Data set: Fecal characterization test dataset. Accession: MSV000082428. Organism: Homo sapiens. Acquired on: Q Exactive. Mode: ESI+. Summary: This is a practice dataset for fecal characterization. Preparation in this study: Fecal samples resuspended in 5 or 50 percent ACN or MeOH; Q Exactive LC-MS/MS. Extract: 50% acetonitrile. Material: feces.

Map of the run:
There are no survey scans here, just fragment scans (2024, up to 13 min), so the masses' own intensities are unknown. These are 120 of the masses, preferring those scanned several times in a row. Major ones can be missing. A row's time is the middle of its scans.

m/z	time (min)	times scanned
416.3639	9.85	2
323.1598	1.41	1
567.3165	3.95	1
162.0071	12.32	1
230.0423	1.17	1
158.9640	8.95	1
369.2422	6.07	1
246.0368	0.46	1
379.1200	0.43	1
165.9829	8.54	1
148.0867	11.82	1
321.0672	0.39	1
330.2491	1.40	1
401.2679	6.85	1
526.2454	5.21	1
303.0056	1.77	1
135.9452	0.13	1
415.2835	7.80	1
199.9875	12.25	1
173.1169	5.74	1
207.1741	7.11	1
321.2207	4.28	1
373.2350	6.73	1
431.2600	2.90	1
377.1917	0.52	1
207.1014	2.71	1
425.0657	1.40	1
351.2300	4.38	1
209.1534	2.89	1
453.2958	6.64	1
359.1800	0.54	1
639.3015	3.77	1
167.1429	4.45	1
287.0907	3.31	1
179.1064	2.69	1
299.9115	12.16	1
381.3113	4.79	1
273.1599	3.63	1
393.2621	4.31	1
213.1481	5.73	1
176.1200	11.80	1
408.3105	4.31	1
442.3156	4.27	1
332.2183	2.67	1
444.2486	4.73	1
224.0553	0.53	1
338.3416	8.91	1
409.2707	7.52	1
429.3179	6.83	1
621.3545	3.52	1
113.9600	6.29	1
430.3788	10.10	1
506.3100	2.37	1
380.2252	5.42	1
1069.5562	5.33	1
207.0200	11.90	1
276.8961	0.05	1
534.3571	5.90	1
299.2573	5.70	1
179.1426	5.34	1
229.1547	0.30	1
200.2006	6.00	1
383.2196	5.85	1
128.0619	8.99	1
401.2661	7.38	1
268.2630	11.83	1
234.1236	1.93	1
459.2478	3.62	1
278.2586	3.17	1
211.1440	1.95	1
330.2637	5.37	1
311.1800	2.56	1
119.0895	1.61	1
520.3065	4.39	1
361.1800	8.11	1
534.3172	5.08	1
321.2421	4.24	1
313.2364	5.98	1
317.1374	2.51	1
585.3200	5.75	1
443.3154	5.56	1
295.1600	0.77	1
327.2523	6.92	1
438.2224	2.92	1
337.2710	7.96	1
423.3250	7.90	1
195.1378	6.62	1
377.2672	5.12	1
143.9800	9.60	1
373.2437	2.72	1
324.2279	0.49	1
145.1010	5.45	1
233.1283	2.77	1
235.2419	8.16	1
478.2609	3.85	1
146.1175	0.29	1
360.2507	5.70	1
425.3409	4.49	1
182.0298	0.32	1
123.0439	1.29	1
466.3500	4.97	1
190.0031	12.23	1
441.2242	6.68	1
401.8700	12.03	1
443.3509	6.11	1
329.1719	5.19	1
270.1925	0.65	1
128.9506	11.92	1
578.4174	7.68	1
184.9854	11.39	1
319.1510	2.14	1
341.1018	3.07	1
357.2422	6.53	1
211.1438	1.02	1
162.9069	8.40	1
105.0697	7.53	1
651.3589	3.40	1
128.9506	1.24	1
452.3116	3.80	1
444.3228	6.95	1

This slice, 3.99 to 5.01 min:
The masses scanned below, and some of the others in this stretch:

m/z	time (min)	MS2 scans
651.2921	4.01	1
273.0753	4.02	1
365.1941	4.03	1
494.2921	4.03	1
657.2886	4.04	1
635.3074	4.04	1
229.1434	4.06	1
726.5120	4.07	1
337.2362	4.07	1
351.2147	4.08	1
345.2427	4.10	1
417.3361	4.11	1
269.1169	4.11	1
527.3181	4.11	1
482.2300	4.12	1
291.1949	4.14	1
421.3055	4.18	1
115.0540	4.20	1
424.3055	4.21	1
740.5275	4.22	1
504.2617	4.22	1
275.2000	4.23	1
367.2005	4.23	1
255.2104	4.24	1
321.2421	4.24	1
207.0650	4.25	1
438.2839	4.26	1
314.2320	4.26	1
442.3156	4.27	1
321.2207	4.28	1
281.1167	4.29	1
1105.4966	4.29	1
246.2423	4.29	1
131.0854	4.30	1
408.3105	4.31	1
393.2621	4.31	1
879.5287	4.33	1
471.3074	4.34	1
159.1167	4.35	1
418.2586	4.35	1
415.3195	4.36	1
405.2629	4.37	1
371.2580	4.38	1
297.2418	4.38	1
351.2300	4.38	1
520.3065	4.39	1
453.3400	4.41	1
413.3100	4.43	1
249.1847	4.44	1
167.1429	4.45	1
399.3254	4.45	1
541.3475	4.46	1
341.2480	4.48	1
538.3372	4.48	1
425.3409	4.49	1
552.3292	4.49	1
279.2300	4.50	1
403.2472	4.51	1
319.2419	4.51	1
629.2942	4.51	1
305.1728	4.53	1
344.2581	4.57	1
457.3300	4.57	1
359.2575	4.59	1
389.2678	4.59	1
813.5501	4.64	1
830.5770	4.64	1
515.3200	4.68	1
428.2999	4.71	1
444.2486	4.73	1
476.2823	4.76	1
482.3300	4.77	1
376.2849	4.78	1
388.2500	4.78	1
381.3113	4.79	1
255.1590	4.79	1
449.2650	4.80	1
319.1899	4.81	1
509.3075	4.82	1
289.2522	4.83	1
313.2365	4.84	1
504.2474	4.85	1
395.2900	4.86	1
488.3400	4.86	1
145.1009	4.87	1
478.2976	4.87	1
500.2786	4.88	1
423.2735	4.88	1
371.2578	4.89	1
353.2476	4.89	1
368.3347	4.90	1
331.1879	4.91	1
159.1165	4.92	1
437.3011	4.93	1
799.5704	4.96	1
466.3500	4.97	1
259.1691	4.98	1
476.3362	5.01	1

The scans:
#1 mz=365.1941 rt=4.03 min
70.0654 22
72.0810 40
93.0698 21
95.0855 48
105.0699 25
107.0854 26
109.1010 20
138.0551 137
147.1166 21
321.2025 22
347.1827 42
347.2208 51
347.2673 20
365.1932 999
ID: By mass alone: 147.1166 C11H15+, 138.0551 C7H8NO2+, 109.1010 C8H13+, 107.0854 C8H11+, 105.0699 C8H9+, 95.0855 C7H11+, 93.0698 C7H9+, 72.0810 C4H10N+, 70.0654 C4H8N+. Commonly read as 70.0654 (proline immonium), though other structures fit.

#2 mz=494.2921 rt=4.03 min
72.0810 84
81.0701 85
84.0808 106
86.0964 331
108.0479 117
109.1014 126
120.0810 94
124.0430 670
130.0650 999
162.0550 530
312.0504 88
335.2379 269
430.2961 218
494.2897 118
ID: Tentative composition C27H44NO5S+. This scan alone may not settle the call. Confidence 0.78.
Fragment ions:
  72.0810 = C4H10N+
  81.0701 = C6H9+
  84.0808 = C5H10N+
  86.0964 = C5H12N+
  108.0479 = C3H10NOS+
  109.1014 = C8H13+
  120.0810 = C8H10N+
  124.0430 = C3H10NO2S+
  130.0650 = C9H8N+
  162.0550 = C9H8NO2+
  335.2379 = C24H31O+
  430.2961 = C26H40NO4+ loss of CH4OS
  494.2897 = precursor
Candidates for C27H43NO5S [M+H]+, with the chance of each:
  CC(CCC(=O)NCCS(C)=O)C1CCC2C3C(=O)CC4CC(O)CCC4(C)C3CC(=O)C12C (in silico) (0.10)
  other (0.90)

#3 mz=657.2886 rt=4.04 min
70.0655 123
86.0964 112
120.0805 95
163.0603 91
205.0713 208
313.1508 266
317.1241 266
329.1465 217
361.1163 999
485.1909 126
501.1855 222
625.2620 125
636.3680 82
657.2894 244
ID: Ion C34H42N4NaO8+, likely [M+Na]+ of C34H42N4O8; structure open. Confidence 0.79. Class: Tetrapyrroles and derivatives.
Fragment ions:
  70.0655 = C4H8N+
  86.0964 = C5H12N+
  120.0805 = C8H10N+
  163.0603 = C6H11O5+
  313.1508 = C13H21N4O5+
  361.1163 = C19H18N2NaO4+
  501.1855 = C26H28N3NaO6+•
  625.2620 = C33H38N4NaO7+ loss of CH4O
  657.2894 = precursor
Candidates for C34H42N4O8 [M+Na]+, with the chance of each:
  CCC1=C(C)C(Cc2[nH]c(C3c4[nH]c(CC5NC(=O)C(C)=C5CCO)c(C)c4C(=O)C3C(=O)OC)c(CCC(=O)O)c2C)NC1=O (in silico) (0.16)
  other (0.84)

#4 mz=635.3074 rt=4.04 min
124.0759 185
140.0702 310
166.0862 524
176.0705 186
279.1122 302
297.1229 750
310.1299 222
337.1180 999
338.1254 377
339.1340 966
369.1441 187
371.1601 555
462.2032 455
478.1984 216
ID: Elutes with scan 3, and together they fit one molecule, C34H42N4O8, as [M+Na]+ there and [M+H]+ here. So this ion is probably C34H43N4O8+.
Fragment ions:
  124.0759 = C7H10NO+
  140.0702 = C7H10NO2+
  166.0862 = C9H12NO2+
  176.0705 = C10H10NO2+
  279.1122 = C17H15N2O2+
  297.1229 = C17H17N2O3+
  310.1299 = C18H18N2O3+•
  337.1180 = C19H17N2O4+
  338.1254 = C19H18N2O4+•
  339.1340 = C19H19N2O4+
  369.1441 = C20H21N2O5+
  371.1601 = C20H23N2O5+
  462.2032 = C26H28N3O5+ loss of C8H15NO3
Candidates for C34H42N4O8 [M+H]+, with the chance of each:
  CCC1=C(C)C(Cc2[nH]c(C3c4[nH]c(CC5NC(=O)C(C)=C5CCO)c(C)c4C(=O)C3C(=O)OC)c(CCC(=O)O)c2C)NC1=O (in silico) (0.12)
  other (0.88)

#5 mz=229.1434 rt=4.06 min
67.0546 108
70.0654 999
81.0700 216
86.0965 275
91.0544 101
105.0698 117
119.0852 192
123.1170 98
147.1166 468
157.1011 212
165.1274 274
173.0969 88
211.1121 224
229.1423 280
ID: Losses from the precursor: CH2O2 + H2O to 165.1274. By mass alone: 165.1274 C11H17O+, 123.1170 C9H15+, 86.0965 C5H12N+, 81.0700 C6H9+, 70.0654 C4H8N+, 67.0546 C5H7+. Commonly read as 86.0965 (leucine or isoleucine immonium), 70.0654 (proline immonium), though other structures fit.

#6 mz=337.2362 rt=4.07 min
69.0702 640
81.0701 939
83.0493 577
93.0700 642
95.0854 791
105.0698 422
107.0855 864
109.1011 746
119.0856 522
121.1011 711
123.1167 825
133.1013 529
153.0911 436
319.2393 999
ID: Composition C20H33O4+; not identified further. Confidence 1.00.
Fragment ions:
  69.0702 = C5H9+
  81.0701 = C6H9+
  83.0493 = C5H7O+
  93.0700 = C7H9+
  95.0854 = C7H11+
  105.0698 = C8H9+
  107.0855 = C8H11+
  109.1011 = C8H13+
  119.0856 = C9H11+
  121.1011 = C9H13+
  123.1167 = C9H15+
  133.1013 = C10H13+
  153.0911 = C9H13O2+ loss of C11H20O2

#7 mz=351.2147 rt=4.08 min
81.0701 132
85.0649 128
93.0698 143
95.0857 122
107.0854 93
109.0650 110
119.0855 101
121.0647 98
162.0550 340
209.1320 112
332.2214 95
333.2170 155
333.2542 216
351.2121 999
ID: By mass alone: 121.0647 C8H9O+, 119.0855 C9H11+, 109.0650 C7H9O+, 107.0854 C8H11+, 95.0857 C7H11+, 93.0698 C7H9+, 85.0649 C5H9O+, 81.0701 C6H9+.

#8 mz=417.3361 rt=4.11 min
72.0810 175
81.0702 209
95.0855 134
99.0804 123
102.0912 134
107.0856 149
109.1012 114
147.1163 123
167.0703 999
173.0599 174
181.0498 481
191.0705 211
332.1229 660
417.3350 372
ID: Tentative composition C27H45O3+. Confidence 0.53.
Fragment ions:
  81.0702 = C6H9+
  95.0855 = C7H11+
  99.0804 = C6H11O+
  107.0856 = C8H11+
  109.1012 = C8H13+
  147.1163 = C11H15+
  167.0703 = C9H11O3+
  173.0599 = C11H9O2+
  191.0705 = C11H11O3+
  417.3350 = precursor

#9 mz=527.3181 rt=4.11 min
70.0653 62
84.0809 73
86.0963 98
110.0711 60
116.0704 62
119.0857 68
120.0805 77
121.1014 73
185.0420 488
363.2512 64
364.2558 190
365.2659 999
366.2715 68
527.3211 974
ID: Ion C26H48NaO9+, likely [M+Na]+ of C26H48O9; structure open. Confidence 0.87.
Fragment ions:
  119.0857 = C9H11+
  121.1014 = C9H13+
  185.0420 = C6H10NaO5+
  363.2512 = C20H36NaO4+ loss of C6H12O5
  365.2659 = C20H38NaO4+ loss of C6H10O5
  527.3211 = precursor

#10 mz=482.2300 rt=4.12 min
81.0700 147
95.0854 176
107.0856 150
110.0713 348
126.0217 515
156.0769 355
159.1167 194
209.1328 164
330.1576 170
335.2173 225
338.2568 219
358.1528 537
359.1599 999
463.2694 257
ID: By mass alone: 159.1167 C12H15+, 156.0769 C6H10N3O2+, 110.0713 C5H8N3+, 107.0856 C8H11+, 95.0854 C7H11+, 81.0700 C6H9+. Commonly read as 110.0713 (histidine immonium), though other structures fit.

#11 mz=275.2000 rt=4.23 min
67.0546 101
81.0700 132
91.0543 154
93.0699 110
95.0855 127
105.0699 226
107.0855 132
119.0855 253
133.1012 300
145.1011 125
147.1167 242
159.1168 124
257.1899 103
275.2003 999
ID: Composition C18H27O2+; not identified further. Confidence 1.00. Class: Fatty Acyls.
Fragment ions:
  67.0546 = C5H7+
  81.0700 = C6H9+ loss of C12H18O2
  91.0543 = C7H7+ loss of C11H20O2
  93.0699 = C7H9+ loss of C11H18O2
  95.0855 = C7H11+ loss of C11H16O2
  105.0699 = C8H9+ loss of C10H18O2
  107.0855 = C8H11+ loss of C10H16O2
  119.0855 = C9H11+ loss of C9H16O2
  133.1012 = C10H13+ loss of C8H14O2
  145.1011 = C11H13+ loss of C7H14O2
  147.1167 = C11H15+ loss of C7H12O2
  159.1168 = C12H15+ loss of C6H12O2
  257.1899 = C18H25O+ loss of H2O
  275.2003 = precursor

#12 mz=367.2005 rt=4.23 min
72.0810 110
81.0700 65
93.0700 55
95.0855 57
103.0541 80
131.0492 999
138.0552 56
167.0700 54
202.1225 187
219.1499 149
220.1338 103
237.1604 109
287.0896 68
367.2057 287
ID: Ion C22H27N2O3+, likely [M+H]+ of C22H26N2O3; structure open. Confidence 0.84.
Fragment ions:
  72.0810 = C4H10N+
  81.0700 = C6H9+
  93.0700 = C7H9+
  95.0855 = C7H11+
  103.0541 = C8H7+
  131.0492 = C9H7O+
  138.0552 = C7H8NO2+
  167.0700 = C9H11O3+
  202.1225 = C13H16NO+ loss of C9H11NO2
  219.1499 = C13H19N2O+ loss of C9H8O2
  220.1338 = C13H18NO2+ loss of C9H9NO
  237.1604 = C13H21N2O2+ loss of C9H6O
  367.2057 = precursor
Candidates for C22H26N2O3 [M+H]+, with the chance of each:
  O=C(C=Cc1ccccc1)NCCCCNC(=O)CCc1ccc(O)cc1 (in silico) (0.13)
  O=C(C=Cc1ccccc1)NCCCCNC(=O)C(O)Cc1ccccc1 (in silico) (0.05)
  other (0.82)

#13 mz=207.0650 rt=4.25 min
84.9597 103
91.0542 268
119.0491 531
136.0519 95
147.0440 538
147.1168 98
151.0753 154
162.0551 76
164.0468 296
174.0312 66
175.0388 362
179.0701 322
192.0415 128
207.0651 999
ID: Composition C11H11O4+; not identified further. Confidence 1.00.
Fragment ions:
  91.0542 = C7H7+ loss of C4H4O4
  119.0491 = C8H7O+ loss of C3H4O3
  136.0519 = C8H8O2+•
  147.0440 = C9H7O2+ loss of C2H4O2
  151.0753 = C9H11O2+ loss of C2O2
  164.0468 = C9H8O3+•
  174.0312 = C10H6O3+•
  175.0388 = C10H7O3+ loss of CH4O
  179.0701 = C10H11O3+ loss of CO
  192.0415 = C10H8O4+•
  207.0651 = precursor

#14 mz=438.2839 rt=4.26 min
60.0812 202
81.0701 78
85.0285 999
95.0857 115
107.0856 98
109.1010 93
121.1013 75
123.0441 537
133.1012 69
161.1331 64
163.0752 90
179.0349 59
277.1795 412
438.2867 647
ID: CAR 17:4;O2, C24H39NO6, [M+H]+; acylcarnitine by its class-specific fragments.
Fragment ions:
  60.0812 = C3H10N+
  81.0701 = C6H9+
  85.0285 = C4H5O2+
  95.0857 = C7H11+
  107.0856 = C8H11+
  109.1010 = C8H13+
  121.1013 = C9H13+
  123.0441 = C7H7O2+
  133.1012 = C10H13+
  161.1331 = C12H17+
  163.0752 = C10H11O2+
  277.1795 = C17H25O3+ loss of C7H15NO3
  438.2867 = precursor

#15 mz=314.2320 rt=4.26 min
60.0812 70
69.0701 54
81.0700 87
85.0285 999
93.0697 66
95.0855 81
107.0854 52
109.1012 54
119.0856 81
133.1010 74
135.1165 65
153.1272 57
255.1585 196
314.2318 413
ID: Lipid: CAR 10:1 (C17H31NO4, [M+H]+).
Fragment ions:
  60.0812 = C3H10N+
  69.0701 = C5H9+
  81.0700 = C6H9+
  85.0285 = C4H5O2+
  93.0697 = C7H9+
  95.0855 = C7H11+
  107.0854 = C8H11+
  109.1012 = C8H13+
  119.0856 = C9H11+
  133.1010 = C10H13+
  135.1165 = C10H15+ loss of C7H17NO4
  153.1272 = C10H17O+ loss of C7H15NO3
  255.1585 = C14H23O4+ loss of C3H9N
  314.2318 = precursor

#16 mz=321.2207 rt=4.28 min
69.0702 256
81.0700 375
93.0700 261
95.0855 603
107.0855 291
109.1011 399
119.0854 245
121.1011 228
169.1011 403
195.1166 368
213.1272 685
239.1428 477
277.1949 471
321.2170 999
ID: Candidate ion formulas, none certain: C23H29O+ 0.85. Under C23H29O+: fragment formulas: 277.1949 C21H25+, 239.1428 C17H19O+, 213.1272 C15H17O+, 195.1166 C15H15+, 169.1011 C13H13+, 121.1011 C9H13+, 119.0854 C9H11+, 109.1011 C8H13+, 107.0855 C8H11+, 95.0855 C7H11+, 93.0700 C7H9+, 81.0700 C6H9+, 69.0702 C5H9+. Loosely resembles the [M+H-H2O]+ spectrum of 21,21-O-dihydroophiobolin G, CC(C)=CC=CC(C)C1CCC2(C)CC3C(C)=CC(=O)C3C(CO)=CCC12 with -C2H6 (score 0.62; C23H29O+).

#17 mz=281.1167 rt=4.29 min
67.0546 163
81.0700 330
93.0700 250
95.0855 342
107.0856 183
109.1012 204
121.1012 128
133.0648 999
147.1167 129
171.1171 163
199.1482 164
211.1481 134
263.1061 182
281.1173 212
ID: Composition C18H17O3+; not identified further. Confidence 0.98.
Fragment ions:
  67.0546 = C5H7+
  81.0700 = C6H9+
  93.0700 = C7H9+ loss of C11H8O3
  95.0855 = C7H11+ loss of C11H6O3
  107.0856 = C8H11+ loss of C10H6O3
  133.0648 = C9H9O+ loss of C9H8O2
  263.1061 = C18H15O2+ loss of H2O
  281.1173 = precursor

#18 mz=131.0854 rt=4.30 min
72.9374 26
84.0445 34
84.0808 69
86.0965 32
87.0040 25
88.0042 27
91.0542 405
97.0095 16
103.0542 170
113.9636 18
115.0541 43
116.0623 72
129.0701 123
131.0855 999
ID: Losses from the precursor: C2H4 to 103.0542. By mass alone: 129.0701 C10H9+, 115.0541 C9H7+, 103.0542 C8H7+, 91.0542 C7H7+. Commonly read as 91.0542 (benzyl or tropylium), though other structures fit.

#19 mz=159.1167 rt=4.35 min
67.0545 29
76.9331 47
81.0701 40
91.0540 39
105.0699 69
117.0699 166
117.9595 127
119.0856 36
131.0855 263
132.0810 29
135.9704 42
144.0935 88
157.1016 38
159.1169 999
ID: Composition C12H15+; not identified further. Confidence 1.00.
Fragment ions:
  67.0545 = C5H7+ loss of C7H8
  81.0701 = C6H9+ loss of C6H6
  91.0540 = C7H7+ loss of C5H8
  105.0699 = C8H9+ loss of C4H6
  117.0699 = C9H9+ loss of C3H6
  119.0856 = C9H11+ loss of C3H4
  131.0855 = C10H11+ loss of C2H4
  144.0935 = C11H12+•
  159.1169 = precursor

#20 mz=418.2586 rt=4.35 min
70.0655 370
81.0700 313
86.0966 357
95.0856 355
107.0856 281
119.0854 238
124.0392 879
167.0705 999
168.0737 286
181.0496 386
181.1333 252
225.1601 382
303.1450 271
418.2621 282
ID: Tentative composition C24H36NO5+. Confidence 0.69.
Fragment ions:
  81.0700 = C6H9+
  95.0856 = C7H11+
  107.0856 = C8H11+
  119.0854 = C9H11+
  167.0705 = C9H11O3+
  181.0496 = C9H9O4+
  418.2621 = precursor

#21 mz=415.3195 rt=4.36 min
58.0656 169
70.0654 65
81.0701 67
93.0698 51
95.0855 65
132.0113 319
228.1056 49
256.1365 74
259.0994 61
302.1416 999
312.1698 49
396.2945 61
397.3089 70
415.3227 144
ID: Tentative composition C27H43O3+. Much of the strong signal is not assigned to this ion.

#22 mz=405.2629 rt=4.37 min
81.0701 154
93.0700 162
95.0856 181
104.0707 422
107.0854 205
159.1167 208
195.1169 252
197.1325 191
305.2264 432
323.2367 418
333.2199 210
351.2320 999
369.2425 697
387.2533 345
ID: [M+H]+, C24H36O5, CC(CCC(=O)O)C1CCC2C3C(=O)CC4CC(O)CCC4(C)C3CC(=O)C12C, 3a-7,12-diketo-cholanic-acid [level 2]. Belongs to Lipids and lipid-like molecules / Steroids and steroid derivatives.
Fragment ions:
  93.0700 = C7H9+
  95.0856 = C7H11+
  107.0854 = C8H11+
  159.1167 = C12H15+
  195.1169 = C15H15+
  197.1325 = C15H17+
  305.2264 = C23H29+
  323.2367 = C23H31O+
  351.2320 = C24H31O2+ loss of 3 H2O
  369.2425 = C24H33O3+ loss of 2 H2O
  387.2533 = C24H35O4+ loss of H2O

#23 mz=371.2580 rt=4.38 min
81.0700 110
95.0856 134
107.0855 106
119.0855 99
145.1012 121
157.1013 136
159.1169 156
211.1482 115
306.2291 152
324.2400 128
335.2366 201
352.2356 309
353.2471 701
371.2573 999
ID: Composition C24H35O3+; not identified further. Confidence 1.00. Class: Steroids and steroid derivatives. Possibly formed in the source.
Fragment ions:
  81.0700 = C6H9+
  95.0856 = C7H11+
  107.0855 = C8H11+
  119.0855 = C9H11+
  145.1012 = C11H13+
  157.1013 = C12H13+
  159.1169 = C12H15+
  211.1482 = C16H19+ loss of C8H16O3
  335.2366 = C24H31O+ loss of 2 H2O
  353.2471 = C24H33O2+ loss of H2O
  371.2573 = precursor

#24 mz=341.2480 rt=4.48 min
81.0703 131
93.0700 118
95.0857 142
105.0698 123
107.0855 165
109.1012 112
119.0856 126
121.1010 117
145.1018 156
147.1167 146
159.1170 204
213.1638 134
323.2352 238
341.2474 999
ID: Ion C23H33O2+, likely [M+H-2H2O]+ of C23H36O4; structure open. Confidence 0.84. Class: Steroids and steroid derivatives.
Fragment ions:
  81.0703 = C6H9+
  93.0700 = C7H9+
  95.0857 = C7H11+
  105.0698 = C8H9+
  107.0855 = C8H11+
  109.1012 = C8H13+
  119.0856 = C9H11+
  121.1010 = C9H13+
  145.1018 = C11H13+ loss of C12H20O2
  147.1167 = C11H15+ loss of C12H18O2
  159.1170 = C12H15+ loss of C11H18O2
  213.1638 = C16H21+ loss of C7H12O2
  341.2474 = precursor

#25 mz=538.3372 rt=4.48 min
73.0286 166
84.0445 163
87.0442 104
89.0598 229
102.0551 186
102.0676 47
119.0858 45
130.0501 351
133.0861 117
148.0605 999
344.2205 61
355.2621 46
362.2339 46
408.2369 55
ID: Candidate ion formulas, none certain: C29H48NO8+ 0.80. Under C29H48NO8+: fragments: 408.2369 C22H34NO6+, 362.2339 C21H32NO4+, 355.2621 C24H35O2+, 344.2205 C21H30NO3+, 119.0858 C9H11+, 87.0442 C4H7O2+, 73.0286 C3H5O2+. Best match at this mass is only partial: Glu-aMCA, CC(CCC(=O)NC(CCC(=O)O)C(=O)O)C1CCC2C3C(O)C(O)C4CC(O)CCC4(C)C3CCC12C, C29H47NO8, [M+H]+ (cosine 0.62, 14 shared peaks).

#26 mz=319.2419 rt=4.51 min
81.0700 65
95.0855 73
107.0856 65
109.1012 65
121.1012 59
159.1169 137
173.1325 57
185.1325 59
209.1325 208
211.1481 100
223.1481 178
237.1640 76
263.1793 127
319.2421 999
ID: Tentative composition C24H31+. Confidence 0.77.
Fragment ions:
  81.0700 = C6H9+
  95.0855 = C7H11+
  107.0856 = C8H11+
  109.1012 = C8H13+
  121.1012 = C9H13+ loss of C15H18
  159.1169 = C12H15+ loss of C12H16
  173.1325 = C13H17+ loss of C11H14
  185.1325 = C14H17+ loss of C10H14
  209.1325 = C16H17+ loss of C8H14
  211.1481 = C16H19+ loss of C8H12
  223.1481 = C17H19+ loss of C7H12
  237.1640 = C18H21+ loss of C6H10
  263.1793 = C20H23+ loss of C4H8
  319.2421 = precursor

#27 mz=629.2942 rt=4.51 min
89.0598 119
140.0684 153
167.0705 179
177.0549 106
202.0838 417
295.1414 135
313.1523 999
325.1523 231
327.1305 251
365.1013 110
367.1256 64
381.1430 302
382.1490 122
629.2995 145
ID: Ion C33H42N4NaO7+, likely [M+Na]+ of C33H42N4O7; structure open. Confidence 0.86. Class: Tetrapyrroles and derivatives.
Fragment ions:
  140.0684 = C5H11NNaO2+
  167.0705 = C9H11O3+
  177.0549 = C10H9O3+
  202.0838 = C10H13NNaO2+
  295.1414 = C16H20N2NaO2+
  313.1523 = C16H22N2NaO3+
  325.1523 = C17H22N2NaO3+
  629.2995 = precursor

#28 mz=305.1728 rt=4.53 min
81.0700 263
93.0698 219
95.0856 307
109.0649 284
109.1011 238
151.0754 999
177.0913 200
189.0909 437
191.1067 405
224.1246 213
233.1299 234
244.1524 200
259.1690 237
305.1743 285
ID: Ion C18H25O4+, likely [M+H]+ of C18H24O4; structure open. Confidence 0.77.
Fragment ions:
  81.0700 = C6H9+
  93.0698 = C7H9+
  95.0856 = C7H11+
  109.0649 = C7H9O+ loss of C11H16O3
  109.1011 = C8H13+ loss of C10H12O4
  151.0754 = C9H11O2+ loss of C9H14O2
  177.0913 = C11H13O2+ loss of C7H12O2
  189.0909 = C12H13O2+ loss of C6H12O2
  191.1067 = C12H15O2+ loss of C6H10O2
  259.1690 = C17H23O2+ loss of CH2O2
  305.1743 = precursor

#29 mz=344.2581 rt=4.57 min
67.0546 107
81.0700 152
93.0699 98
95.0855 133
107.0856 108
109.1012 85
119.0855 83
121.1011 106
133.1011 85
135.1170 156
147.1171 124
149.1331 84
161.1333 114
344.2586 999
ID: Tentative composition C22H34NO2+. Confidence 0.80.
Fragment ions:
  67.0546 = C5H7+
  81.0700 = C6H9+
  93.0699 = C7H9+
  95.0855 = C7H11+
  107.0856 = C8H11+
  109.1012 = C8H13+
  119.0855 = C9H11+
  121.1011 = C9H13+
  133.1011 = C10H13+
  135.1170 = C10H15+
  147.1171 = C11H15+ loss of C11H19NO2
  149.1331 = C11H17+ loss of C11H17NO2
  161.1333 = C12H17+ loss of C10H17NO2
  344.2586 = precursor

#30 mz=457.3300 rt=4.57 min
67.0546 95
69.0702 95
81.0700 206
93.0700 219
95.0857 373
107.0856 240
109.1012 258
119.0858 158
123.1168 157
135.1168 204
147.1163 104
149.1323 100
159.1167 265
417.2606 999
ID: Tentative composition C29H45O4+. Confidence 0.53.
Fragment ions:
  67.0546 = C5H7+
  69.0702 = C5H9+
  81.0700 = C6H9+
  93.0700 = C7H9+
  95.0857 = C7H11+
  107.0856 = C8H11+
  109.1012 = C8H13+
  119.0858 = C9H11+
  123.1168 = C9H15+
  135.1168 = C10H15+
  147.1163 = C11H15+
  149.1323 = C11H17+
  159.1167 = C12H15+
Candidates for C29H44O4 [M+H]+, with the chance of each:
  C=C1C(C(C)CCC=C(C)C(=O)O)CCC2(C)C1C=C1C2CCC(CC)C1(C)CCC(=O)O (0.17)
  CC(C)=CCCC1=C2C(CC3(C)C2CC(O)C2C4(C)CCC(O)C(C)C4CCC23C)OC1=O (0.09)
  other (0.74)

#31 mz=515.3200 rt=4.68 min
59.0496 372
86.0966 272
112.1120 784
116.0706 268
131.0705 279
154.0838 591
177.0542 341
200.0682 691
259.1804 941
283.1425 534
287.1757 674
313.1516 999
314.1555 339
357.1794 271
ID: Ion C28H43N4O5+, likely [M+H]+ of C28H42N4O5; structure open. This scan alone may not settle the call. Confidence 0.70.
Fragment ions:
  59.0496 = C3H7O+
  86.0966 = C5H12N+
  112.1120 = C7H14N+
  116.0706 = C5H10NO2+
  131.0705 = C6H11O3+
  177.0542 = C10H9O3+
  200.0682 = C9H12O5+•
  259.1804 = C16H23N2O+
  283.1425 = C14H21NO5+•
  287.1757 = C17H23N2O2+
  313.1516 = C13H21N4O5+
  357.1794 = C20H25N2O4+ loss of C8H18N2O

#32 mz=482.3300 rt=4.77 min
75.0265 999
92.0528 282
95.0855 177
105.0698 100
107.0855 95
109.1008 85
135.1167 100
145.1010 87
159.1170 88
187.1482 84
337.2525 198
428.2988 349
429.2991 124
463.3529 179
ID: [M+H]+ of C27H47NO4S; a weak lead is CSCCNC(=O)CCC(C)C1CCC2C3C(O)CC4CC(O)CCC4(C)C3CC(O)C12C or something close to it. Confidence 0.51. Class: Steroids and steroid derivatives. This scan alone may not settle the call.
Fragment ions:
  75.0265 = C3H7S+
  92.0528 = C3H10NS+
  95.0855 = C7H11+
  105.0698 = C8H9+
  107.0855 = C8H11+
  109.1008 = C8H13+
  135.1167 = C10H15+
  145.1010 = C11H13+
  159.1170 = C12H15+
  187.1482 = C14H19+
  337.2525 = C24H33O+
  428.2988 = C27H42NOS+ loss of 3 H2O
Candidates for C27H47NO4S [M+H]+, with the chance of each:
  CSCCNC(=O)CCC(C)C1CCC2C3C(O)CC4CC(O)CCC4(C)C3CC(O)C12C (0.32)
  CSCCNC(=O)CCC(C)C1CCC2C3C(O)C(O)C4CC(O)CCC4(C)C3CCC12C (0.11)
  other (0.57)

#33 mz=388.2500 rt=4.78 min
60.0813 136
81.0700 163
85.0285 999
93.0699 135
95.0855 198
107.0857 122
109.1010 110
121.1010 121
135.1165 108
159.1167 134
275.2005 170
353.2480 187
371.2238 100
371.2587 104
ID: Losses from the precursor: NH3 to 371.2238. Candidate ion formulas, none certain: C20H38NO4S+ 0.75. Under C20H38NO4S+: peaks explained: 371.2238 C20H35O4S+, 275.2005 C18H27O2+, 159.1167 C12H15+, 135.1165 C10H15+, 121.1010 C9H13+, 109.1010 C8H13+, 107.0857 C8H11+, 95.0855 C7H11+, 93.0699 C7H9+, 85.0285 C4H5O2+, 81.0700 C6H9+, 60.0813 C3H10N+.

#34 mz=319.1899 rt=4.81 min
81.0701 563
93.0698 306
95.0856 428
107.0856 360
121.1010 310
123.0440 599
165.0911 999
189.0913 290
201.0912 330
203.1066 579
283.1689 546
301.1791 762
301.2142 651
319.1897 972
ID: Ion C19H27O4+, likely [M+H]+ of C19H26O4; structure open. Confidence 0.79.
Fragment ions:
  81.0701 = C6H9+
  93.0698 = C7H9+
  95.0856 = C7H11+
  107.0856 = C8H11+
  121.1010 = C9H13+ loss of C10H14O4
  123.0440 = C7H7O2+ loss of C12H20O2
  165.0911 = C10H13O2+ loss of C9H14O2
  189.0913 = C12H13O2+ loss of C7H14O2
  201.0912 = C13H13O2+ loss of C6H14O2
  203.1066 = C13H15O2+ loss of C6H12O2
  283.1689 = C19H23O2+ loss of 2 H2O
  301.1791 = C19H25O3+ loss of H2O
  319.1897 = precursor
Candidates for C19H26O4 [M+H]+, with the chance of each:
  Cc1c(C)c2c(c(C)c1O)C=CC(C)(CCCC(C)C(=O)O)O2 (in silico) (0.12)
  other (0.88)

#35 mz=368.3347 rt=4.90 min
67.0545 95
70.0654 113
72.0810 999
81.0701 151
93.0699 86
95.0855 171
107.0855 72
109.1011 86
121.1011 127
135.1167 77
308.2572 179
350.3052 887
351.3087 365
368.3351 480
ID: Tentatively the lipid FA 18:2;O amide of putrescine (C22H42N2O2, [M+H]+). The selected precursor is its M+1 isotope peak. Confidence 0.57.

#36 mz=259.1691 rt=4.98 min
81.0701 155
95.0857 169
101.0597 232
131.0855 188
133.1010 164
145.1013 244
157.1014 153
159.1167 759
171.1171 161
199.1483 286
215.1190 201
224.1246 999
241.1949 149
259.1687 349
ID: Composition C17H23O2+; not identified further. Confidence 0.99.
Fragment ions:
  81.0701 = C6H9+ loss of C11H14O2
  95.0857 = C7H11+ loss of C10H12O2
  101.0597 = C5H9O2+ loss of C12H14
  131.0855 = C10H11+ loss of C7H12O2
  133.1010 = C10H13+ loss of C7H10O2
  145.1013 = C11H13+ loss of C6H10O2
  157.1014 = C12H13+ loss of C5H10O2
  159.1167 = C12H15+ loss of C5H8O2
  171.1171 = C13H15+ loss of C4H8O2
  199.1483 = C15H19+ loss of C2H4O2
  259.1687 = precursor

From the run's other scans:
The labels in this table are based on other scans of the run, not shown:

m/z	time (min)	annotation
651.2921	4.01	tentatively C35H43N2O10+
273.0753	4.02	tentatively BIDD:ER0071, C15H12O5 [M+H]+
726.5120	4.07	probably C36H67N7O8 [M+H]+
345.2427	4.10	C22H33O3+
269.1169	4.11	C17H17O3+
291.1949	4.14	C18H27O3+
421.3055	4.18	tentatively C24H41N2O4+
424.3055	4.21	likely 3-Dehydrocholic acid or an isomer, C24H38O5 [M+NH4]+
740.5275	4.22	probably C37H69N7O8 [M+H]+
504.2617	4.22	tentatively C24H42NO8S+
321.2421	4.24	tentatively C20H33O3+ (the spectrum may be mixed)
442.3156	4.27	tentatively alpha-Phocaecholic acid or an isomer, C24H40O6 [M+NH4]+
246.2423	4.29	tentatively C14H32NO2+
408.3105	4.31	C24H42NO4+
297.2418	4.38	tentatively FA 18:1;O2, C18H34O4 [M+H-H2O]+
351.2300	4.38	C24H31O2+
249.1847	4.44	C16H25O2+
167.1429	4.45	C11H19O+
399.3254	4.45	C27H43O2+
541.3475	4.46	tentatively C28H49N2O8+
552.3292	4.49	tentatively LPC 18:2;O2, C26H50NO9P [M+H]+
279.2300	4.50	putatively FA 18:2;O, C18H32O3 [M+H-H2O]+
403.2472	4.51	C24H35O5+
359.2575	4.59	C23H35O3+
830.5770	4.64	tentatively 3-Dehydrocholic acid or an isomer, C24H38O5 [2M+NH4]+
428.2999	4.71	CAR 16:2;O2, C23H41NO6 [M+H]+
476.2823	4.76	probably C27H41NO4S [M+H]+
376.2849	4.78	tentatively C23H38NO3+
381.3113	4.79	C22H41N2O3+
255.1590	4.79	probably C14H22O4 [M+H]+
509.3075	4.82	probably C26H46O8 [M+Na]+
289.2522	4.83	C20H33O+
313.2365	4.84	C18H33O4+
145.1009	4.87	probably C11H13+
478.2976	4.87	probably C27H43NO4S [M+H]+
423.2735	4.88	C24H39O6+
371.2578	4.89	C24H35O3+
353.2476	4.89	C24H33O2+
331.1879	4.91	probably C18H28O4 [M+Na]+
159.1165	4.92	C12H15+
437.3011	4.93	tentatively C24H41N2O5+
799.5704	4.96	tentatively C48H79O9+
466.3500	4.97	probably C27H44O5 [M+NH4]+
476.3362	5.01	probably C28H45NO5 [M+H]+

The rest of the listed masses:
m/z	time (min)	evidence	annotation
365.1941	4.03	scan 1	unknown
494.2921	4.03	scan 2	tentatively C27H44NO5S+
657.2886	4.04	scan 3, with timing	probably [M+Na]+ of the molecule that gives 635.3074 (C34H42N4O8)
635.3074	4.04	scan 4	probably C34H42N4O8 [M+H]+
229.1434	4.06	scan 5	unknown
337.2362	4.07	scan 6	C20H33O4+
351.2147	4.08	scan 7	unknown
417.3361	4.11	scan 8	tentatively C27H45O3+
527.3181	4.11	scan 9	probably C26H48O9 [M+Na]+
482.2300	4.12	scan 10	unknown
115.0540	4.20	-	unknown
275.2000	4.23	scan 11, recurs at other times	C18H27O2+ (perhaps background, or a peak's tail)
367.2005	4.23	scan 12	probably C22H26N2O3 [M+H]+
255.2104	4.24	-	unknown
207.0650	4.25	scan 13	C11H11O4+
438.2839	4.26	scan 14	CAR 17:4;O2, C24H39NO6 [M+H]+
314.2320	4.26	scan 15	CAR 10:1, C17H31NO4 [M+H]+
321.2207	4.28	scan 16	unknown
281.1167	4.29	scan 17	C18H17O3+
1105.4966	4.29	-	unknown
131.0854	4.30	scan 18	unknown
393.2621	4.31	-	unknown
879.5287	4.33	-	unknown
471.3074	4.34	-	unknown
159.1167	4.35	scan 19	C12H15+
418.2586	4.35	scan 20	tentatively C24H36NO5+
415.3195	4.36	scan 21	tentatively C27H43O3+ (the spectrum may be mixed)
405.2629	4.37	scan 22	putatively 3a-7,12-diketo-cholanic-acid, C24H36O5 [M+H]+
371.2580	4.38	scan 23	C24H35O3+
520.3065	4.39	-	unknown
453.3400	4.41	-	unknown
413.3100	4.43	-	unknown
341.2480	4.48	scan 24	probably C23H36O4 [M+H-2H2O]+
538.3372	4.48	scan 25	unknown
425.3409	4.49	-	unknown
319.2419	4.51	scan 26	tentatively C24H31+
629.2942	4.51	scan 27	probably C33H42N4O7 [M+Na]+
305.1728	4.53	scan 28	probably C18H24O4 [M+H]+
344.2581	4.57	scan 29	tentatively C22H34NO2+
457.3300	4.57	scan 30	tentatively C29H45O4+
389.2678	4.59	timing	probably [M+H-H2O]+ of the molecule that gives 830.5770 (tentatively 3-Dehydrocholic acid or an isomer)
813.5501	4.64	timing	probably [2M+H]+ of the molecule that gives 830.5770 (tentatively 3-Dehydrocholic acid or an isomer)
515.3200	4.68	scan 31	probably C28H42N4O5 [M+H]+
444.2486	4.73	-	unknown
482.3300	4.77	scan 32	tentatively CSCCNC(=O)CCC(C)C1CCC2C3C(O)CC4CC(O)CCC4(C)C3CC(O)C12C or an isomer, C27H47NO4S [M+H]+
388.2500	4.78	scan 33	unknown
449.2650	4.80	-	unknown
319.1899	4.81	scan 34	probably C19H26O4 [M+H]+
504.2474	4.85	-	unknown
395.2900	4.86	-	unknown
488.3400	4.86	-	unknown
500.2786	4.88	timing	probably [M+Na]+ of the molecule that gives 478.2976 (C27H43NO4S)
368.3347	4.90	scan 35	perhaps an isotope peak of C22H43N2O2+
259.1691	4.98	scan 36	C17H23O2+

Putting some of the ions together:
- At 4.04 min, 2 masses probably come from one molecule, C34H42N4O8: 635.3074 [M+H]+ and 657.2886 [M+Na]+.
- At 4.64 min, 3 masses probably come from one molecule, tentatively 3-Dehydrocholic acid or an isomer (C24H38O5): 830.5770 [2M+NH4]+, 389.2678 [M+H-H2O]+ and 813.5501 [2M+H]+.
- At 4.87 min, 2 masses probably come from one molecule, C27H43NO4S: 478.2976 [M+H]+ and 500.2786 [M+Na]+.